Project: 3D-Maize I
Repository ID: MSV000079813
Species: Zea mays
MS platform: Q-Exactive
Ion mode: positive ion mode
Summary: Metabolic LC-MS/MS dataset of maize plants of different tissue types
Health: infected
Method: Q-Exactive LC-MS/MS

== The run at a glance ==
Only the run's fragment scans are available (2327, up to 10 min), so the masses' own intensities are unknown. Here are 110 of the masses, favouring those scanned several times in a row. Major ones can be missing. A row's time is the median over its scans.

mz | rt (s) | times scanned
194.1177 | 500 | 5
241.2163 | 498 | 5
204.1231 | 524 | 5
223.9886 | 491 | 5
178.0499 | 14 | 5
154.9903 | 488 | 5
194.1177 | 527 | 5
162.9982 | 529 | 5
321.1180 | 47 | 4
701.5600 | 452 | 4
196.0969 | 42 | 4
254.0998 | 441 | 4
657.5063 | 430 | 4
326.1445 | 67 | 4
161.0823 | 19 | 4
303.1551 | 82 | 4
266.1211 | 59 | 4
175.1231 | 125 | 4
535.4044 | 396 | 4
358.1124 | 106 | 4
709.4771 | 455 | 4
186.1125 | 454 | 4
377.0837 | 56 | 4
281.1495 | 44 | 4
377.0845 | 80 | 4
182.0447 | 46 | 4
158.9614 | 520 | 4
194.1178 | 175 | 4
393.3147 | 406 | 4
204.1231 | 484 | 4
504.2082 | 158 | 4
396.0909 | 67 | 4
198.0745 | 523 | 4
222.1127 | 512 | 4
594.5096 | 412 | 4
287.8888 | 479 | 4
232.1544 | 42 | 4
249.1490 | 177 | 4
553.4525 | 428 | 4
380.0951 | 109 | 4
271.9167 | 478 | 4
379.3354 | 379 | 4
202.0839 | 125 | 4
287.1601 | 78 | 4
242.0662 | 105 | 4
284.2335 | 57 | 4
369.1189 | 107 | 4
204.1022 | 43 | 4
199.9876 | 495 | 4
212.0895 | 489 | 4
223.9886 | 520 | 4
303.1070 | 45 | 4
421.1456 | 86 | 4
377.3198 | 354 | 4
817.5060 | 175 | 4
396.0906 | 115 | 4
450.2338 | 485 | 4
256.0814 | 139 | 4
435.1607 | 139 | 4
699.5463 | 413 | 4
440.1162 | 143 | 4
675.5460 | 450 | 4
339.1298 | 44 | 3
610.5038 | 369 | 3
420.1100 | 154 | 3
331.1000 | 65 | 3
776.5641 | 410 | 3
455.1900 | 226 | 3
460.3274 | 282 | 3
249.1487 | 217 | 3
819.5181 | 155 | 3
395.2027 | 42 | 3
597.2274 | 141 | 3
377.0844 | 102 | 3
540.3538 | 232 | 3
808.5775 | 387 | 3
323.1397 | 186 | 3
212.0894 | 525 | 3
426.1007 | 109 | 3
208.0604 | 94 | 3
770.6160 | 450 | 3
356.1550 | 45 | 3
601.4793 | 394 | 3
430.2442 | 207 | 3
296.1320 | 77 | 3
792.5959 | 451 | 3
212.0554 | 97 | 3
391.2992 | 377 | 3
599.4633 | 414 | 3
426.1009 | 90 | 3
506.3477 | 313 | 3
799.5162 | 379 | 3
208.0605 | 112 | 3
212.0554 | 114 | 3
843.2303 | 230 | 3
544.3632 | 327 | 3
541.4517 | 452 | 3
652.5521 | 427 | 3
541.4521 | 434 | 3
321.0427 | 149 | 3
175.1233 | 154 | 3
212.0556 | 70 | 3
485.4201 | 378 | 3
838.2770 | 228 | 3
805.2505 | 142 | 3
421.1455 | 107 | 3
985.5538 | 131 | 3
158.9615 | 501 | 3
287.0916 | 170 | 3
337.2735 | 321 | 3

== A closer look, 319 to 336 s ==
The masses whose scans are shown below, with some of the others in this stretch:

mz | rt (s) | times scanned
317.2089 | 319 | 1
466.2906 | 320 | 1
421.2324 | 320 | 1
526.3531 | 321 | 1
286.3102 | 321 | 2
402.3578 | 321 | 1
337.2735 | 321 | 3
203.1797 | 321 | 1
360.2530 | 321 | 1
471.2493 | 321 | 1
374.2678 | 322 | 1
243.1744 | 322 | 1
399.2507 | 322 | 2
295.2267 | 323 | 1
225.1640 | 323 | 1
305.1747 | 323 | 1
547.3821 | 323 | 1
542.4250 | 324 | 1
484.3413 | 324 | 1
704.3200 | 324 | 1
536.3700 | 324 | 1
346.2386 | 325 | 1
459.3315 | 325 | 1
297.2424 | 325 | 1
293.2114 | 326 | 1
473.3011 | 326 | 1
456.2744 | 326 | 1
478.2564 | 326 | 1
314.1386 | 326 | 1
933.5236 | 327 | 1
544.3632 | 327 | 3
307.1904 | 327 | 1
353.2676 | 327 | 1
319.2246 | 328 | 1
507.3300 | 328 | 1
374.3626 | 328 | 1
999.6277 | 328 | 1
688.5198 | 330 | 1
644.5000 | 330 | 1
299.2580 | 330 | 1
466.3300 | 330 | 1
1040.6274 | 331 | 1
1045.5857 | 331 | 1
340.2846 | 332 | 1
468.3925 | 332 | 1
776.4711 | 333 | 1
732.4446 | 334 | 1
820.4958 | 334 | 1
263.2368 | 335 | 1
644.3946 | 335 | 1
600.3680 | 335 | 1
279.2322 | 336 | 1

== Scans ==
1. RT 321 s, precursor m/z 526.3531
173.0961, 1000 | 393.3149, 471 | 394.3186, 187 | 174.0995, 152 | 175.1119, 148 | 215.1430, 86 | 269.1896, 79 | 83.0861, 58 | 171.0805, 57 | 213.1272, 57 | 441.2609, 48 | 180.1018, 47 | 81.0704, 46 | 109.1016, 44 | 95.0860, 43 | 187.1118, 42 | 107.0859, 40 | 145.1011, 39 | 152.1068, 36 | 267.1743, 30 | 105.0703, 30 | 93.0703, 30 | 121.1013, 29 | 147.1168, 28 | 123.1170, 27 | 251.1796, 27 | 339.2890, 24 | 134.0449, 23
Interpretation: Ion formula probably C32H48NO5+.
Assigned peaks:
  393.3149 = C28H41O+ (loss of C4H7NO4)
  269.1896 = C19H25O+
  215.1430 = C15H19O+
  213.1272 = C15H17O+
  187.1118 = C13H15O+
  180.1018 = C10H14NO2+
  175.1119 = C12H15O+
  173.0961 = C12H13O+
  171.0805 = C12H11O+
  109.1016 = C8H13+
  107.0859 = C8H11+
  95.0860 = C7H11+
  83.0861 = C6H11+
  81.0704 = C6H9+

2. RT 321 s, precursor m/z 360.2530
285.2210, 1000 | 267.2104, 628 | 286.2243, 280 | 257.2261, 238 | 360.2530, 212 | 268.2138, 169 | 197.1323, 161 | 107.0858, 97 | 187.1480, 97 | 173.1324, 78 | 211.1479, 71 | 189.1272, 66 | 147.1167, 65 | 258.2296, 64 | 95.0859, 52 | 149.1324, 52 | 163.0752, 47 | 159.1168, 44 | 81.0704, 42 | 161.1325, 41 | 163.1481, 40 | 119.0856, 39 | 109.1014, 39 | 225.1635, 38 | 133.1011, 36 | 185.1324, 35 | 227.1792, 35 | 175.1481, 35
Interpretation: Composition C22H34NO3+; not identified further.
Assigned peaks:
  360.2530 = C22H34NO3+ (precursor)
  285.2210 = C20H29O+ (loss of C2H5NO2)
  267.2104 = C20H27+ (loss of C2H7NO3)
  257.2261 = C19H29+ (loss of C3H5NO3)
  211.1479 = C16H19+ (loss of C6H15NO3)
  197.1323 = C15H17+ (loss of C7H17NO3)
  189.1272 = C13H17O+ (loss of C9H17NO2)
  187.1480 = C14H19+ (loss of C8H15NO3)
  173.1324 = C13H17+ (loss of C9H17NO3)
  163.1481 = C12H19+ (loss of C10H15NO3)
  163.0752 = C10H11O2+ (loss of C12H23NO)
  161.1325 = C12H17+ (loss of C10H17NO3)
  159.1168 = C12H15+
  149.1324 = C11H17+
  147.1167 = C11H15+
  107.0858 = C8H11+
  95.0859 = C7H11+
  81.0704 = C6H9+

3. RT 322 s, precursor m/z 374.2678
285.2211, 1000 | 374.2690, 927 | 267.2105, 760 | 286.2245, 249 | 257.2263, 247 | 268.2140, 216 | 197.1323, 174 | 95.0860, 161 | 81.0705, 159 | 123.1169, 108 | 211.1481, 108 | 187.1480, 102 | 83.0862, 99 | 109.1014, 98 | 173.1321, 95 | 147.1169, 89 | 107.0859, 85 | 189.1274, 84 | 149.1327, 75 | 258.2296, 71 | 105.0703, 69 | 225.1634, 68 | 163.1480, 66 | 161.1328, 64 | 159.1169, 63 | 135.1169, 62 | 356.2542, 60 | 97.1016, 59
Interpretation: Ion formula probably C23H36NO3+.
Assigned peaks:
  374.2690 = C23H36NO3+ (precursor)
  285.2211 = C20H29O+ (loss of C3H7NO2)
  267.2105 = C20H27+ (loss of C3H9NO3)
  257.2263 = C19H29+ (loss of C4H7NO3)
  225.1634 = C17H21+ (loss of C6H15NO3)
  211.1481 = C16H19+ (loss of C7H17NO3)
  197.1323 = C15H17+ (loss of C8H19NO3)
  189.1274 = C13H17O+ (loss of C10H19NO2)
  187.1480 = C14H19+ (loss of C9H17NO3)
  173.1321 = C13H17+
  163.1480 = C12H19+
  161.1328 = C12H17+
  159.1169 = C12H15+
  149.1327 = C11H17+
  147.1169 = C11H15+
  135.1169 = C10H15+
  123.1169 = C9H15+
  109.1014 = C8H13+
  107.0859 = C8H11+
  105.0703 = C8H9+
  97.1016 = C7H13+
  95.0860 = C7H11+
  83.0862 = C6H11+
  81.0705 = C6H9+

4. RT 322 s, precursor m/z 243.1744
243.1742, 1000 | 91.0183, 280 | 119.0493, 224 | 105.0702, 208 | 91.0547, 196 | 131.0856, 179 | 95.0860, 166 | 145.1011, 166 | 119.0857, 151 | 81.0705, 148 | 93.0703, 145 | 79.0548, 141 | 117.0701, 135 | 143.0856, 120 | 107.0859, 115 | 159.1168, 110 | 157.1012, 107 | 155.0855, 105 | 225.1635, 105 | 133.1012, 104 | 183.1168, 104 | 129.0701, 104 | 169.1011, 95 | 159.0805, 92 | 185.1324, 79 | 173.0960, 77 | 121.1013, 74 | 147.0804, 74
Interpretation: Composition C17H23O+; not identified further.
Assigned peaks:
  243.1742 = C17H23O+ (precursor)
  225.1635 = C17H21+ (loss of H2O)
  185.1324 = C14H17+ (loss of C3H6O)
  183.1168 = C14H15+ (loss of C3H8O)
  173.0960 = C12H13O+ (loss of C5H10)
  169.1011 = C13H13+ (loss of C4H10O)
  159.1168 = C12H15+ (loss of C5H8O)
  159.0805 = C11H11O+ (loss of C6H12)
  157.1012 = C12H13+ (loss of C5H10O)
  155.0855 = C12H11+ (loss of C5H12O)
  147.0804 = C10H11O+ (loss of C7H12)
  145.1011 = C11H13+ (loss of C6H10O)
  143.0856 = C11H11+ (loss of C6H12O)
  133.1012 = C10H13+ (loss of C7H10O)
  131.0856 = C10H11+ (loss of C7H12O)
  129.0701 = C10H9+ (loss of C7H14O)
  121.1013 = C9H13+ (loss of C8H10O)
  119.0857 = C9H11+ (loss of C8H12O)
  119.0493 = C8H7O+ (loss of C9H16)
  117.0701 = C9H9+ (loss of C8H14O)
  107.0859 = C8H11+ (loss of C9H12O)
  105.0702 = C8H9+ (loss of C9H14O)
  95.0860 = C7H11+ (loss of C10H12O)
  93.0703 = C7H9+ (loss of C10H14O)
  91.0547 = C7H7+ (loss of C10H16O)
  81.0705 = C6H9+ (loss of C11H14O)
  79.0548 = C6H7+ (loss of C11H16O)

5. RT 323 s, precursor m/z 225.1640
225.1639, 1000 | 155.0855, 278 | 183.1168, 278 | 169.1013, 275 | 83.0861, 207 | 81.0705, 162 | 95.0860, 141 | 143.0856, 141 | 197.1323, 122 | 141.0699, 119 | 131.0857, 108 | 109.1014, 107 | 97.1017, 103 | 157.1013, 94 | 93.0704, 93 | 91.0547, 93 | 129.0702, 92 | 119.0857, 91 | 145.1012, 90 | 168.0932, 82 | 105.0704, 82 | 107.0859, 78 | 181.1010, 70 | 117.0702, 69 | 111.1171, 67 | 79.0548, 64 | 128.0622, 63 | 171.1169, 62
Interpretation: Composition C17H21+; not identified further.
Assigned peaks:
  225.1639 = C17H21+ (precursor)
  197.1323 = C15H17+ (loss of C2H4)
  183.1168 = C14H15+ (loss of C3H6)
  181.1010 = C14H13+ (loss of C3H8)
  171.1169 = C13H15+ (loss of C4H6)
  169.1013 = C13H13+ (loss of C4H8)
  168.0932 = C13H12+•
  157.1013 = C12H13+ (loss of C5H8)
  155.0855 = C12H11+ (loss of C5H10)
  145.1012 = C11H13+ (loss of C6H8)
  143.0856 = C11H11+ (loss of C6H10)
  141.0699 = C11H9+ (loss of C6H12)
  131.0857 = C10H11+ (loss of C7H10)
  129.0702 = C10H9+ (loss of C7H12)
  128.0622 = C10H8+•
  119.0857 = C9H11+ (loss of C8H10)
  117.0702 = C9H9+ (loss of C8H12)
  111.1171 = C8H15+ (loss of C9H6)
  109.1014 = C8H13+ (loss of C9H8)
  107.0859 = C8H11+ (loss of C9H10)
  105.0704 = C8H9+ (loss of C9H12)
  97.1017 = C7H13+ (loss of C10H8)
  95.0860 = C7H11+ (loss of C10H10)
  93.0704 = C7H9+ (loss of C10H12)
  91.0547 = C7H7+ (loss of C10H14)
  83.0861 = C6H11+ (loss of C11H10)
  81.0705 = C6H9+ (loss of C11H12)
  79.0548 = C6H7+ (loss of C11H14)

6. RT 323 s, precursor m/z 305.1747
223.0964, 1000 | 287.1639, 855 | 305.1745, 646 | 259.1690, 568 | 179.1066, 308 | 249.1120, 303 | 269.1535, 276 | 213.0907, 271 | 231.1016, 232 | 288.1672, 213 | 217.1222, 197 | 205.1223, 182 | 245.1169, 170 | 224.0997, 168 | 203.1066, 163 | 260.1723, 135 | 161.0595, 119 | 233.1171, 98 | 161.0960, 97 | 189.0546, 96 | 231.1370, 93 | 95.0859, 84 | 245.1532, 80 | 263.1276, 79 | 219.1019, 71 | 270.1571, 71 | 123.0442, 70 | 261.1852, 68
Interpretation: Likely formula C18H24O4 ([M+H]+, ion C18H25O4+).
Assigned peaks:
  305.1745 = C18H25O4+ (precursor)
  287.1639 = C18H23O3+ (loss of H2O)
  269.1535 = C18H21O2+ (loss of 2 H2O)
  263.1276 = C15H19O4+ (loss of C3H6)
  261.1852 = C17H25O2+ (loss of CO2)
  259.1690 = C17H23O2+ (loss of CH2O2)
  249.1120 = C14H17O4+ (loss of C4H8)
  245.1532 = C16H21O2+ (loss of C2H4O2)
  245.1169 = C15H17O3+ (loss of C3H8O)
  233.1171 = C14H17O3+ (loss of C4H8O)
  231.1016 = C14H15O3+ (loss of C4H10O)
  223.0964 = C12H15O4+ (loss of C6H10)
  219.1019 = C13H15O3+ (loss of C5H10O)
  217.1222 = C14H17O2+ (loss of C4H8O2)
  205.1223 = C13H17O2+ (loss of C5H8O2)
  203.1066 = C13H15O2+ (loss of C5H10O2)
  189.0546 = C11H9O3+ (loss of C7H16O)
  179.1066 = C11H15O2+ (loss of C7H10O2)
  161.0960 = C11H13O+ (loss of C7H12O3)
  161.0595 = C10H9O2+ (loss of C8H16O2)
  123.0442 = C7H7O2+ (loss of C11H18O2)
  95.0859 = C7H11+

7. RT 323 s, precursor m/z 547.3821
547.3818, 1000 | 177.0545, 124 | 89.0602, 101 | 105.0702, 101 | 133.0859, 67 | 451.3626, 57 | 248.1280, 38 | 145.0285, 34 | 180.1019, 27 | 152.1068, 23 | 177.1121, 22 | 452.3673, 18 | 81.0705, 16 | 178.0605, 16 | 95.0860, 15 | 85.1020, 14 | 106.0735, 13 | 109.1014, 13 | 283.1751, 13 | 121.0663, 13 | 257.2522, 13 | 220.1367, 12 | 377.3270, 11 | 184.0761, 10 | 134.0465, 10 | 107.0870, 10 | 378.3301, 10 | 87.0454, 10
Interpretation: Likely formula C27H56O9 ([M+Na]+, ion C27H56NaO9+). Class: Organooxygen compounds. This ion alone may not settle the call.
Assigned peaks:
  547.3818 = C27H56NaO9+ (precursor)
  451.3626 = C24H51O7+ (loss of C3H5NaO2)
  377.3270 = C21H45O5+ (loss of C6H11NaO4)
  283.1751 = C12H27O7+
  177.1121 = C8H17O4+
  177.0545 = C10H9O3+
  145.0285 = C9H5O2+
  133.0859 = C6H13O3+
  109.1014 = C8H13+
  105.0702 = C8H9+
  95.0860 = C7H11+
  89.0602 = C4H9O2+
  85.1020 = C6H13+
  81.0705 = C6H9+

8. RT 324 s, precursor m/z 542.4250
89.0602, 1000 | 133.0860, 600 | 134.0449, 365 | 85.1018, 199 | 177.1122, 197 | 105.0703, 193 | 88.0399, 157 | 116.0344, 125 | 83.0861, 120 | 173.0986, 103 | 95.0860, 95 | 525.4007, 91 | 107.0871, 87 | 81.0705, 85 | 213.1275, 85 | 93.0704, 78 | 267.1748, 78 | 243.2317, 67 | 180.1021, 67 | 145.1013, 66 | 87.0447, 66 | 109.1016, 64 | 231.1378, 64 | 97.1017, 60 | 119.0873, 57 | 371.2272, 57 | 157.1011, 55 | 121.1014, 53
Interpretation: Elutes with scan 7, and the two masses fit one molecule, C27H56O9, as [M+Na]+ there and [M+NH4]+ here. The ion is then C27H60NO9+.
Assigned peaks:
  525.4007 = C27H57O9+ (loss of NH3)
  371.2272 = C16H35O9+ (loss of C11H25N)
  267.1748 = C19H23O+
  243.2317 = C15H31O2+
  231.1378 = C15H19O2+
  213.1275 = C15H17O+
  180.1021 = C10H14NO2+
  177.1122 = C8H17O4+
  157.1011 = C12H13+
  145.1013 = C11H13+
  133.0860 = C6H13O3+
  121.1014 = C9H13+
  109.1016 = C8H13+
  105.0703 = C8H9+
  97.1017 = C7H13+
  95.0860 = C7H11+
  93.0704 = C7H9+
  89.0602 = C4H9O2+
  87.0447 = C4H7O2+
  85.1018 = C6H13+
  83.0861 = C6H11+
  81.0705 = C6H9+

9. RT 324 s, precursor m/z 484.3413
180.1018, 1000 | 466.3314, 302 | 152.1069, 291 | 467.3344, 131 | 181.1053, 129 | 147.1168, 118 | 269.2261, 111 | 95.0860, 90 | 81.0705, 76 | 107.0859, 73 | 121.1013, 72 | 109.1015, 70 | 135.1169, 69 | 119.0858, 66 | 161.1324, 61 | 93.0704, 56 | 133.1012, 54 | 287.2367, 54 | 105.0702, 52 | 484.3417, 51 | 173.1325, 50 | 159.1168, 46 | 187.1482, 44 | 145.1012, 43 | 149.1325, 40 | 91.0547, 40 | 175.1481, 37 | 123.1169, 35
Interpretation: Ion formula probably C30H46NO4+.
Assigned peaks:
  484.3417 = C30H46NO4+ (precursor)
  466.3314 = C30H44NO3+ (loss of H2O)
  287.2367 = C20H31O+ (loss of C10H15NO3)
  269.2261 = C20H29+
  187.1482 = C14H19+
  180.1018 = C10H14NO2+
  173.1325 = C13H17+
  161.1324 = C12H17+
  159.1168 = C12H15+
  152.1069 = C9H14NO+
  149.1325 = C11H17+
  147.1168 = C11H15+
  145.1012 = C11H13+
  135.1169 = C10H15+
  133.1012 = C10H13+
  121.1013 = C9H13+
  119.0858 = C9H11+
  109.1015 = C8H13+
  107.0859 = C8H11+
  105.0702 = C8H9+
  95.0860 = C7H11+
  93.0704 = C7H9+
  81.0705 = C6H9+

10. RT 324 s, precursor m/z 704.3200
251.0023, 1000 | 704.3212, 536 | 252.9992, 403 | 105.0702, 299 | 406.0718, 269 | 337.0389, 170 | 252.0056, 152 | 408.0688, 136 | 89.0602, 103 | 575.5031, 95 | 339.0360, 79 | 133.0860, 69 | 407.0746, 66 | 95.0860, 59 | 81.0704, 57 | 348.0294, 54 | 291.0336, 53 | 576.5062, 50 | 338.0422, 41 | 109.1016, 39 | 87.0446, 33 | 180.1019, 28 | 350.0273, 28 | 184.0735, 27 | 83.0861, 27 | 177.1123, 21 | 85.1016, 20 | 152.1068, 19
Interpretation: By mass alone: 133.0860 C6H13O3+, 105.0702 C8H9+, 95.0860 C7H11+, 89.0602 C4H9O2+, 81.0704 C6H9+. Formula: undetermined. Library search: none.

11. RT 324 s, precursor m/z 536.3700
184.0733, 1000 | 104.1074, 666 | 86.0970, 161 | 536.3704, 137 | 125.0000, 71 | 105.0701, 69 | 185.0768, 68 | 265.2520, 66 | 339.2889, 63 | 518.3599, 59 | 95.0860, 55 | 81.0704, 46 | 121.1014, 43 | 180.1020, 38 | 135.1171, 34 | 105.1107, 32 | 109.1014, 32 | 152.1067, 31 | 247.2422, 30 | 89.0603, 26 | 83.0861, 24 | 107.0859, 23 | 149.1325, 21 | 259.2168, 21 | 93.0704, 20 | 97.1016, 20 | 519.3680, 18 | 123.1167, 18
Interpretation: [M+H]+ of LPC 19:1, C27H54NO7P (rule-based lipid annotation).
Assigned peaks:
  536.3704 = C27H55NO7P+ (precursor)
  518.3599 = C27H53NO6P+ (loss of H2O)
  339.2889 = C21H39O3+ (loss of C6H16NO4P)
  184.0733 = C5H15NO4P+
  125.0000 = C2H6O4P+
  121.1014 = C9H13+
  105.0701 = C8H9+
  104.1074 = C5H14NO+
  95.0860 = C7H11+
  86.0970 = C5H12N+
  81.0704 = C6H9+

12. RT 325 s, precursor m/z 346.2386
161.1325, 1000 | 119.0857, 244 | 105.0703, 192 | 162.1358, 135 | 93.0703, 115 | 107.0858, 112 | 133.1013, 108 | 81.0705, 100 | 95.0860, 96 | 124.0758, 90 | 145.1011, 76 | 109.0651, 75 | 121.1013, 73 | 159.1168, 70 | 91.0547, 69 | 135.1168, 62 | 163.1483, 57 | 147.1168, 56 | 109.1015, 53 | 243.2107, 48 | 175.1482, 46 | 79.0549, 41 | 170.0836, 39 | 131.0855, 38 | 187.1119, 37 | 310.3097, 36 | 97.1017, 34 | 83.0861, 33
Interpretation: Ion formula probably C21H32NO3+.
Assigned peaks:
  243.2107 = C18H27+ (loss of C3H5NO3)
  175.1482 = C13H19+ (loss of C8H13NO3)
  163.1483 = C12H19+ (loss of C9H13NO3)
  161.1325 = C12H17+ (loss of C9H15NO3)
  159.1168 = C12H15+ (loss of C9H17NO3)
  147.1168 = C11H15+ (loss of C10H17NO3)
  145.1011 = C11H13+
  135.1168 = C10H15+
  133.1013 = C10H13+
  124.0758 = C7H10NO+
  121.1013 = C9H13+
  119.0857 = C9H11+
  109.1015 = C8H13+
  109.0651 = C7H9O+
  107.0858 = C8H11+
  105.0703 = C8H9+
  95.0860 = C7H11+
  93.0703 = C7H9+
  91.0547 = C7H7+
  81.0705 = C6H9+
  79.0549 = C6H7+

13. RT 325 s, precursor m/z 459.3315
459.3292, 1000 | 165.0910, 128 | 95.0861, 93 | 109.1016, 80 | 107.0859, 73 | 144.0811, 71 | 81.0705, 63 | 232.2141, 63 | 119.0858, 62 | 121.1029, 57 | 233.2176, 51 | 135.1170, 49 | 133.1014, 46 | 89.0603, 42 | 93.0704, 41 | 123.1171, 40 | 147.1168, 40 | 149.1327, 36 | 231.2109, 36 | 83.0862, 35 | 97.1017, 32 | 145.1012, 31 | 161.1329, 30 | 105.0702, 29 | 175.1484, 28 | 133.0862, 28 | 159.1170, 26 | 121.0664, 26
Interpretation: By mass alone: 161.1329 C12H17+, 159.1170 C12H15+, 149.1327 C11H17+, 147.1168 C11H15+, 145.1012 C11H13+, 144.0811 C10H10N+, 135.1170 C10H15+, 133.1014 C10H13+, 133.0862 C6H13O3+, 123.1171 C9H15+, 119.0858 C9H11+, 109.1016 C8H13+, 107.0859 C8H11+, 105.0702 C8H9+, 97.1017 C7H13+, 95.0861 C7H11+, 93.0704 C7H9+, 89.0603 C4H9O2+, 83.0862 C6H11+, 81.0705 C6H9+. Commonly read as 133.0862 (polyethylene glycol unit), 89.0603 (polyethylene glycol unit), though other structures fit. Formula: undetermined. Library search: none.

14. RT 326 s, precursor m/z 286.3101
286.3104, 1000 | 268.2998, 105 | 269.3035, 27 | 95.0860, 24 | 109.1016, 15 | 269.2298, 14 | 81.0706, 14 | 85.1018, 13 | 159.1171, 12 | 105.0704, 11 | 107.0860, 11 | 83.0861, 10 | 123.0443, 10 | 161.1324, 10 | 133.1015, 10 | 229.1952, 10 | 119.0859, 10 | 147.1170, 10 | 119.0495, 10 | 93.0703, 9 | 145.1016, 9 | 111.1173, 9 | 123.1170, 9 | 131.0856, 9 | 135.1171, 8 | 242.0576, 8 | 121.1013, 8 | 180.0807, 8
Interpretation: Likely formula C18H39NO ([M+H]+, ion C18H40NO+).
Assigned peaks:
  286.3104 = C18H40NO+ (precursor)
  268.2998 = C18H38N+ (loss of H2O)
  123.1170 = C9H15+
  111.1173 = C8H15+
  109.1016 = C8H13+
  95.0860 = C7H11+
  85.1018 = C6H13+
  83.0861 = C6H11+
  81.0706 = C6H9+

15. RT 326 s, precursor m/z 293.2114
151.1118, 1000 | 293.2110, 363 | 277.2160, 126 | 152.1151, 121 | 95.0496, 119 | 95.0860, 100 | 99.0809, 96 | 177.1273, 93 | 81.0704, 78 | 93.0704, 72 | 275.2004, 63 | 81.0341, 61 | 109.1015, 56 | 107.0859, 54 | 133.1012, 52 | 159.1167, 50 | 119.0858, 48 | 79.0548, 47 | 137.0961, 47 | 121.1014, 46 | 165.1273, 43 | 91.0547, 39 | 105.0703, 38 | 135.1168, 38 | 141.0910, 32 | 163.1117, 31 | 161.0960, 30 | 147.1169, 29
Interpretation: Composition C18H29O3+; not identified further.
Assigned peaks:
  293.2110 = C18H29O3+ (precursor)
  275.2004 = C18H27O2+ (loss of H2O)
  177.1273 = C12H17O+ (loss of C6H12O2)
  165.1273 = C11H17O+ (loss of C7H12O2)
  159.1167 = C12H15+ (loss of C6H14O3)
  151.1118 = C10H15O+ (loss of C8H14O2)
  137.0961 = C9H13O+ (loss of C9H16O2)
  133.1012 = C10H13+ (loss of C8H16O3)
  121.1014 = C9H13+ (loss of C9H16O3)
  119.0858 = C9H11+ (loss of C9H18O3)
  109.1015 = C8H13+ (loss of C10H16O3)
  107.0859 = C8H11+ (loss of C10H18O3)
  99.0809 = C6H11O+ (loss of C12H18O2)
  95.0860 = C7H11+ (loss of C11H18O3)
  95.0496 = C6H7O+ (loss of C12H22O2)
  93.0704 = C7H9+
  81.0704 = C6H9+
  81.0341 = C5H5O+
  79.0548 = C6H7+

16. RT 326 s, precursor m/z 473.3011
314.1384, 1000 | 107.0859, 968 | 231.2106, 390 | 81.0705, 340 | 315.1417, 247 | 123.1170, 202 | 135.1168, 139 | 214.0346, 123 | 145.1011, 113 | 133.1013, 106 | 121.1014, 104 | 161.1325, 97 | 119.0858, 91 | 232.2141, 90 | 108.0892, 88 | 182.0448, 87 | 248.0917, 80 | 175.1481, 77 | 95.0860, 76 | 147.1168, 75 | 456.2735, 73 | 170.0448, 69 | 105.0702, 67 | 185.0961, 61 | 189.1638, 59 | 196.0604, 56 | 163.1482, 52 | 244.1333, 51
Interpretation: Ion formula probably C27H41N2O5+. This ion alone may not settle the call.
Assigned peaks:
  314.1384 = C18H20NO4+ (loss of C9H21NO)
  248.0917 = C13H14NO4+
  244.1333 = C15H18NO2+
  231.2106 = C17H27+
  196.0604 = C9H10NO4+
  189.1638 = C14H21+
  185.0961 = C13H13O+
  182.0448 = C8H8NO4+
  175.1481 = C13H19+
  170.0448 = C7H8NO4+
  163.1482 = C12H19+
  161.1325 = C12H17+
  147.1168 = C11H15+
  145.1011 = C11H13+
  135.1168 = C10H15+
  133.1013 = C10H13+
  123.1170 = C9H15+
  121.1014 = C9H13+
  119.0858 = C9H11+
  107.0859 = C8H11+
  105.0702 = C8H9+
  95.0860 = C7H11+
  81.0705 = C6H9+

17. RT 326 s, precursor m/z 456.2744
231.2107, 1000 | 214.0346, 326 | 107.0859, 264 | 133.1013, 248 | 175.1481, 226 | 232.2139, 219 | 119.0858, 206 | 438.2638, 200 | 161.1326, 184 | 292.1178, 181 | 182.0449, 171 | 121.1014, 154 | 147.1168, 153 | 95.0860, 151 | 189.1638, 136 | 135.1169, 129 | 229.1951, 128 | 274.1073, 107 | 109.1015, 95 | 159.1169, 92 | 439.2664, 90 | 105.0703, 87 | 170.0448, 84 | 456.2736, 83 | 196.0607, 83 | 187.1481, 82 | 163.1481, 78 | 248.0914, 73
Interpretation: Ion formula probably C27H38NO5+.
Assigned peaks:
  456.2736 = C27H38NO5+ (precursor)
  438.2638 = C27H36NO4+ (loss of H2O)
  292.1178 = C15H18NO5+ (loss of C12H20)
  274.1073 = C15H16NO4+ (loss of C12H22O)
  248.0914 = C13H14NO4+
  231.2107 = C17H27+
  229.1951 = C17H25+
  196.0607 = C9H10NO4+
  189.1638 = C14H21+
  187.1481 = C14H19+
  182.0449 = C8H8NO4+
  175.1481 = C13H19+
  170.0448 = C7H8NO4+
  163.1481 = C12H19+
  161.1326 = C12H17+
  159.1169 = C12H15+
  147.1168 = C11H15+
  135.1169 = C10H15+
  133.1013 = C10H13+
  121.1014 = C9H13+
  119.0858 = C9H11+
  109.1015 = C8H13+
  107.0859 = C8H11+
  105.0703 = C8H9+
  95.0860 = C7H11+

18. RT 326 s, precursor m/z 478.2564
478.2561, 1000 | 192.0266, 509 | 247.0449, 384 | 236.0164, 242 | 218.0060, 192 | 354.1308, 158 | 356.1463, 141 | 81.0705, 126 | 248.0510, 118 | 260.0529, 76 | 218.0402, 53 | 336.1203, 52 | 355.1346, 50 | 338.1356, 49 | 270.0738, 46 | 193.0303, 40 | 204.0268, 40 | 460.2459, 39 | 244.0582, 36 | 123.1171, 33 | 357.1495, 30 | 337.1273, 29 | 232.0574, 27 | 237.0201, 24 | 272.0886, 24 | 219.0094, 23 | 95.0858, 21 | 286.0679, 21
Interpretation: Ion formula probably C27H37NNaO5+. This ion alone may not settle the call.
Assigned peaks:
  478.2561 = C27H37NNaO5+ (precursor)
  460.2459 = C27H35NNaO4+ (loss of H2O)
  356.1463 = C18H23NNaO5+ (loss of C9H14)
  354.1308 = C18H21NNaO5+ (loss of C9H16)
  338.1356 = C18H21NNaO4+ (loss of C9H16O)
  336.1203 = C18H19NNaO4+ (loss of C9H18O)
  270.0738 = C13H13NNaO4+
  260.0529 = C11H11NNaO5+
  247.0449 = C10H10NNaO5+•
  244.0582 = C11H11NNaO4+
  218.0060 = C8H5NNaO5+
  204.0268 = C8H7NNaO4+
  192.0266 = C7H7NNaO4+
  123.1171 = C9H15+
  95.0858 = C7H11+
  81.0705 = C6H9+

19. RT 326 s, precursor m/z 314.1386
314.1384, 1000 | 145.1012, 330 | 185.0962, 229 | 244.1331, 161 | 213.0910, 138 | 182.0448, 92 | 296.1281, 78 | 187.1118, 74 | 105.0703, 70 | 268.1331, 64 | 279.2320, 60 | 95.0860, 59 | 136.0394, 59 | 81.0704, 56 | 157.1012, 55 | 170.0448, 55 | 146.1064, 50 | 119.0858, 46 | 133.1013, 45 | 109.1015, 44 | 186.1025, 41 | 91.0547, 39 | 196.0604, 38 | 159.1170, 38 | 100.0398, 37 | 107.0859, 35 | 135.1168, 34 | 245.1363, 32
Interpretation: Composition C18H20NO4+; not identified further.
Assigned peaks:
  314.1384 = C18H20NO4+ (precursor)
  296.1281 = C18H18NO3+ (loss of H2O)
  268.1331 = C17H18NO2+ (loss of CH2O2)
  244.1331 = C15H18NO2+ (loss of C3H2O2)
  213.0910 = C14H13O2+ (loss of C4H7NO2)
  196.0604 = C9H10NO4+ (loss of C9H10)
  187.1118 = C13H15O+ (loss of C5H5NO3)
  185.0962 = C13H13O+ (loss of C5H7NO3)
  182.0448 = C8H8NO4+ (loss of C10H12)
  170.0448 = C7H8NO4+ (loss of C11H12)
  159.1170 = C12H15+ (loss of C6H5NO4)
  157.1012 = C12H13+ (loss of C6H7NO4)
  145.1012 = C11H13+ (loss of C7H7NO4)
  136.0394 = C7H6NO2+ (loss of C11H14O2)
  135.1168 = C10H15+ (loss of C8H5NO4)
  133.1013 = C10H13+ (loss of C8H7NO4)
  119.0858 = C9H11+ (loss of C9H9NO4)
  109.1015 = C8H13+
  107.0859 = C8H11+
  105.0703 = C8H9+
  100.0398 = C4H6NO2+
  95.0860 = C7H11+
  91.0547 = C7H7+
  81.0704 = C6H9+

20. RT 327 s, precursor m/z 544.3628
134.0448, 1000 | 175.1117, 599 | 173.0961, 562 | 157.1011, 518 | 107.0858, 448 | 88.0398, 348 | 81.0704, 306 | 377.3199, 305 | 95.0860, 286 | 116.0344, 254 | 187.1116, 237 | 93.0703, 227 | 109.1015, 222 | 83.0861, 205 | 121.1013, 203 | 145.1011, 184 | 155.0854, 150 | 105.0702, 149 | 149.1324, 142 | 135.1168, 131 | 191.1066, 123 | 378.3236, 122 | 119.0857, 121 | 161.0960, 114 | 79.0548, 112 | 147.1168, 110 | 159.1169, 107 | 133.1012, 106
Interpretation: Likely formula C32H49NO6 ([M+H]+, ion C32H50NO6+).
Assigned peaks:
  377.3199 = C28H41+ (loss of C4H9NO6)
  191.1066 = C12H15O2+
  187.1116 = C13H15O+
  175.1117 = C12H15O+
  173.0961 = C12H13O+
  161.0960 = C11H13O+
  159.1169 = C12H15+
  157.1011 = C12H13+
  155.0854 = C12H11+
  149.1324 = C11H17+
  147.1168 = C11H15+
  145.1011 = C11H13+
  135.1168 = C10H15+
  134.0448 = C4H8NO4+
  133.1012 = C10H13+
  121.1013 = C9H13+
  119.0857 = C9H11+
  116.0344 = C4H6NO3+
  109.1015 = C8H13+
  107.0858 = C8H11+
  105.0702 = C8H9+
  95.0860 = C7H11+
  93.0703 = C7H9+
  88.0398 = C3H6NO2+
  83.0861 = C6H11+
  81.0704 = C6H9+
  79.0548 = C6H7+

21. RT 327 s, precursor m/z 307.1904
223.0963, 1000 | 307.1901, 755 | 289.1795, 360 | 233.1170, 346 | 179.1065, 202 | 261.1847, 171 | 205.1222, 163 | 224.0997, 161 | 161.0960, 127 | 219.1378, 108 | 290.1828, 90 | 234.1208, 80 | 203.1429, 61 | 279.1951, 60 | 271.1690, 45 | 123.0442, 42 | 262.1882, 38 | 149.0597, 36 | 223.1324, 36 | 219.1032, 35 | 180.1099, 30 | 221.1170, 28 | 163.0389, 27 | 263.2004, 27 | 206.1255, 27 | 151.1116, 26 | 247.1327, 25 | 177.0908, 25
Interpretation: Composition C18H27O4+; not identified further.
Assigned peaks:
  307.1901 = C18H27O4+ (precursor)
  289.1795 = C18H25O3+ (loss of H2O)
  279.1951 = C17H27O3+ (loss of CO)
  271.1690 = C18H23O2+ (loss of 2 H2O)
  261.1847 = C17H25O2+ (loss of CH2O2)
  233.1170 = C14H17O3+ (loss of C4H10O)
  223.0963 = C12H15O4+ (loss of C6H12)
  219.1378 = C14H19O2+ (loss of C4H8O2)
  205.1222 = C13H17O2+ (loss of C5H10O2)
  203.1429 = C14H19O+ (loss of C4H8O3)
  179.1065 = C11H15O2+ (loss of C7H12O2)
  161.0960 = C11H13O+ (loss of C7H14O3)
  123.0442 = C7H7O2+ (loss of C11H20O2)

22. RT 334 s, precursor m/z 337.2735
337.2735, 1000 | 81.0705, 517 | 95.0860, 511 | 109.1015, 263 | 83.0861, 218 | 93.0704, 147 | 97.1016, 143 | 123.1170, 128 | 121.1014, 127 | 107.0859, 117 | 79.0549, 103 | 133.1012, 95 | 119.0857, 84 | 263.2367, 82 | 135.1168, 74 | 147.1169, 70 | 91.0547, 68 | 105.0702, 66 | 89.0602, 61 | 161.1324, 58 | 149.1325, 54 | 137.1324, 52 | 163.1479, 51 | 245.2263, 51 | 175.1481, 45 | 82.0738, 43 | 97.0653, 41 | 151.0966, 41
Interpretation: Composition C21H37O3+; not identified further.
Assigned peaks:
  337.2735 = C21H37O3+ (precursor)
  263.2367 = C18H31O+ (loss of C3H6O2)
  245.2263 = C18H29+ (loss of C3H8O3)
  175.1481 = C13H19+ (loss of C8H18O3)
  163.1479 = C12H19+ (loss of C9H18O3)
  161.1324 = C12H17+ (loss of C9H20O3)
  149.1325 = C11H17+ (loss of C10H20O3)
  147.1169 = C11H15+ (loss of C10H22O3)
  137.1324 = C10H17+
  135.1168 = C10H15+
  133.1012 = C10H13+
  123.1170 = C9H15+
  121.1014 = C9H13+
  119.0857 = C9H11+
  109.1015 = C8H13+
  107.0859 = C8H11+
  105.0702 = C8H9+
  97.1016 = C7H13+
  97.0653 = C6H9O+
  95.0860 = C7H11+
  93.0704 = C7H9+
  91.0547 = C7H7+
  83.0861 = C6H11+
  81.0705 = C6H9+
  79.0549 = C6H7+

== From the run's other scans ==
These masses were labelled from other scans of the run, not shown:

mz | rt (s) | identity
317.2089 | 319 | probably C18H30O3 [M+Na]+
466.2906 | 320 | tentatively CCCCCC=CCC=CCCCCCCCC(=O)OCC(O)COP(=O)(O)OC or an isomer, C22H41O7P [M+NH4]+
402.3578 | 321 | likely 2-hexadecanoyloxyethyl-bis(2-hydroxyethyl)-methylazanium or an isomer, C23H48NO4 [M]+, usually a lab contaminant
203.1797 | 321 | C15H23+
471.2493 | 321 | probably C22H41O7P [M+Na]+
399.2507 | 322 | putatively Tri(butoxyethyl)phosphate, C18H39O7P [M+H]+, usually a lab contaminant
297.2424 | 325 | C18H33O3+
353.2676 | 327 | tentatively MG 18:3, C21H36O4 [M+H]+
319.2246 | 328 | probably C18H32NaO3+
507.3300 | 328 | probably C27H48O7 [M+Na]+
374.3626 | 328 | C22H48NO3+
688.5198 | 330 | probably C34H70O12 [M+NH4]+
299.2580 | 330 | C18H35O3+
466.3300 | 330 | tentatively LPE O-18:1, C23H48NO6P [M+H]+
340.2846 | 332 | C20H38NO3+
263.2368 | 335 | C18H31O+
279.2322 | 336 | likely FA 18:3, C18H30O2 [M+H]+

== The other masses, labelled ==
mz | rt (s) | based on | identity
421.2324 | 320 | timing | probably [M+Na]+ of the molecule that gives 399.2507 (putatively Tri(butoxyethyl)phosphate), usually a lab contaminant
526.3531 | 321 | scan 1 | tentatively C32H48NO5+
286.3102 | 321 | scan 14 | probably C18H39NO [M+H]+
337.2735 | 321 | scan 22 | C21H37O3+
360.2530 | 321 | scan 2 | C22H34NO3+
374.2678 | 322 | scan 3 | tentatively C23H36NO3+
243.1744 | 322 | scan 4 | C17H23O+
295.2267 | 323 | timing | probably [M+H]+ of the molecule that gives 317.2089 (C18H30O3)
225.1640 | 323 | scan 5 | C17H21+
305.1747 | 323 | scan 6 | probably C18H24O4 [M+H]+
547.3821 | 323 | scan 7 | probably C27H56O9 [M+Na]+
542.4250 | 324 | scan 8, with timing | probably [M+NH4]+ of the molecule that gives 547.3821 (C27H56O9)
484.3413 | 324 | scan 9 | tentatively C30H46NO4+
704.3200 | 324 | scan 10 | no label
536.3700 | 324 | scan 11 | LPC 19:1, C27H54NO7P [M+H]+
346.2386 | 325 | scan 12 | tentatively C21H32NO3+
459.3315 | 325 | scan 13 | no label
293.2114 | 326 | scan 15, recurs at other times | C18H29O3+ (perhaps background, or a peak's tail)
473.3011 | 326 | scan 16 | tentatively C27H41N2O5+
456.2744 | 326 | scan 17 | tentatively C27H38NO5+
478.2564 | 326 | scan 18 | tentatively C27H37NNaO5+
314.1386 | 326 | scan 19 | C18H20NO4+
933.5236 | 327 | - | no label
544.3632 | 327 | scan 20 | probably C32H49NO6 [M+H]+
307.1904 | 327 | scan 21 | C18H27O4+
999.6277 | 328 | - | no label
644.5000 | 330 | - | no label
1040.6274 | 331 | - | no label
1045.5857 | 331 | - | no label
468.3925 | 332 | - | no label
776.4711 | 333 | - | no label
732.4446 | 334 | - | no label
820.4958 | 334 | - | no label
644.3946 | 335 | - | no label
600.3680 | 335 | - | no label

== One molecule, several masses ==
- At 319 s, 2 masses probably come from one molecule, C18H30O3: 317.2089 [M+Na]+ and 295.2267 [M+H]+.
- At 322 s, 2 masses probably come from one molecule, putatively Tri(butoxyethyl)phosphate (C18H39O7P), usually a lab contaminant: 399.2507 [M+H]+ and 421.2324 [M+Na]+.
- At 323 s, 2 masses probably come from one molecule, C27H56O9: 547.3821 [M+Na]+ and 542.4250 [M+NH4]+.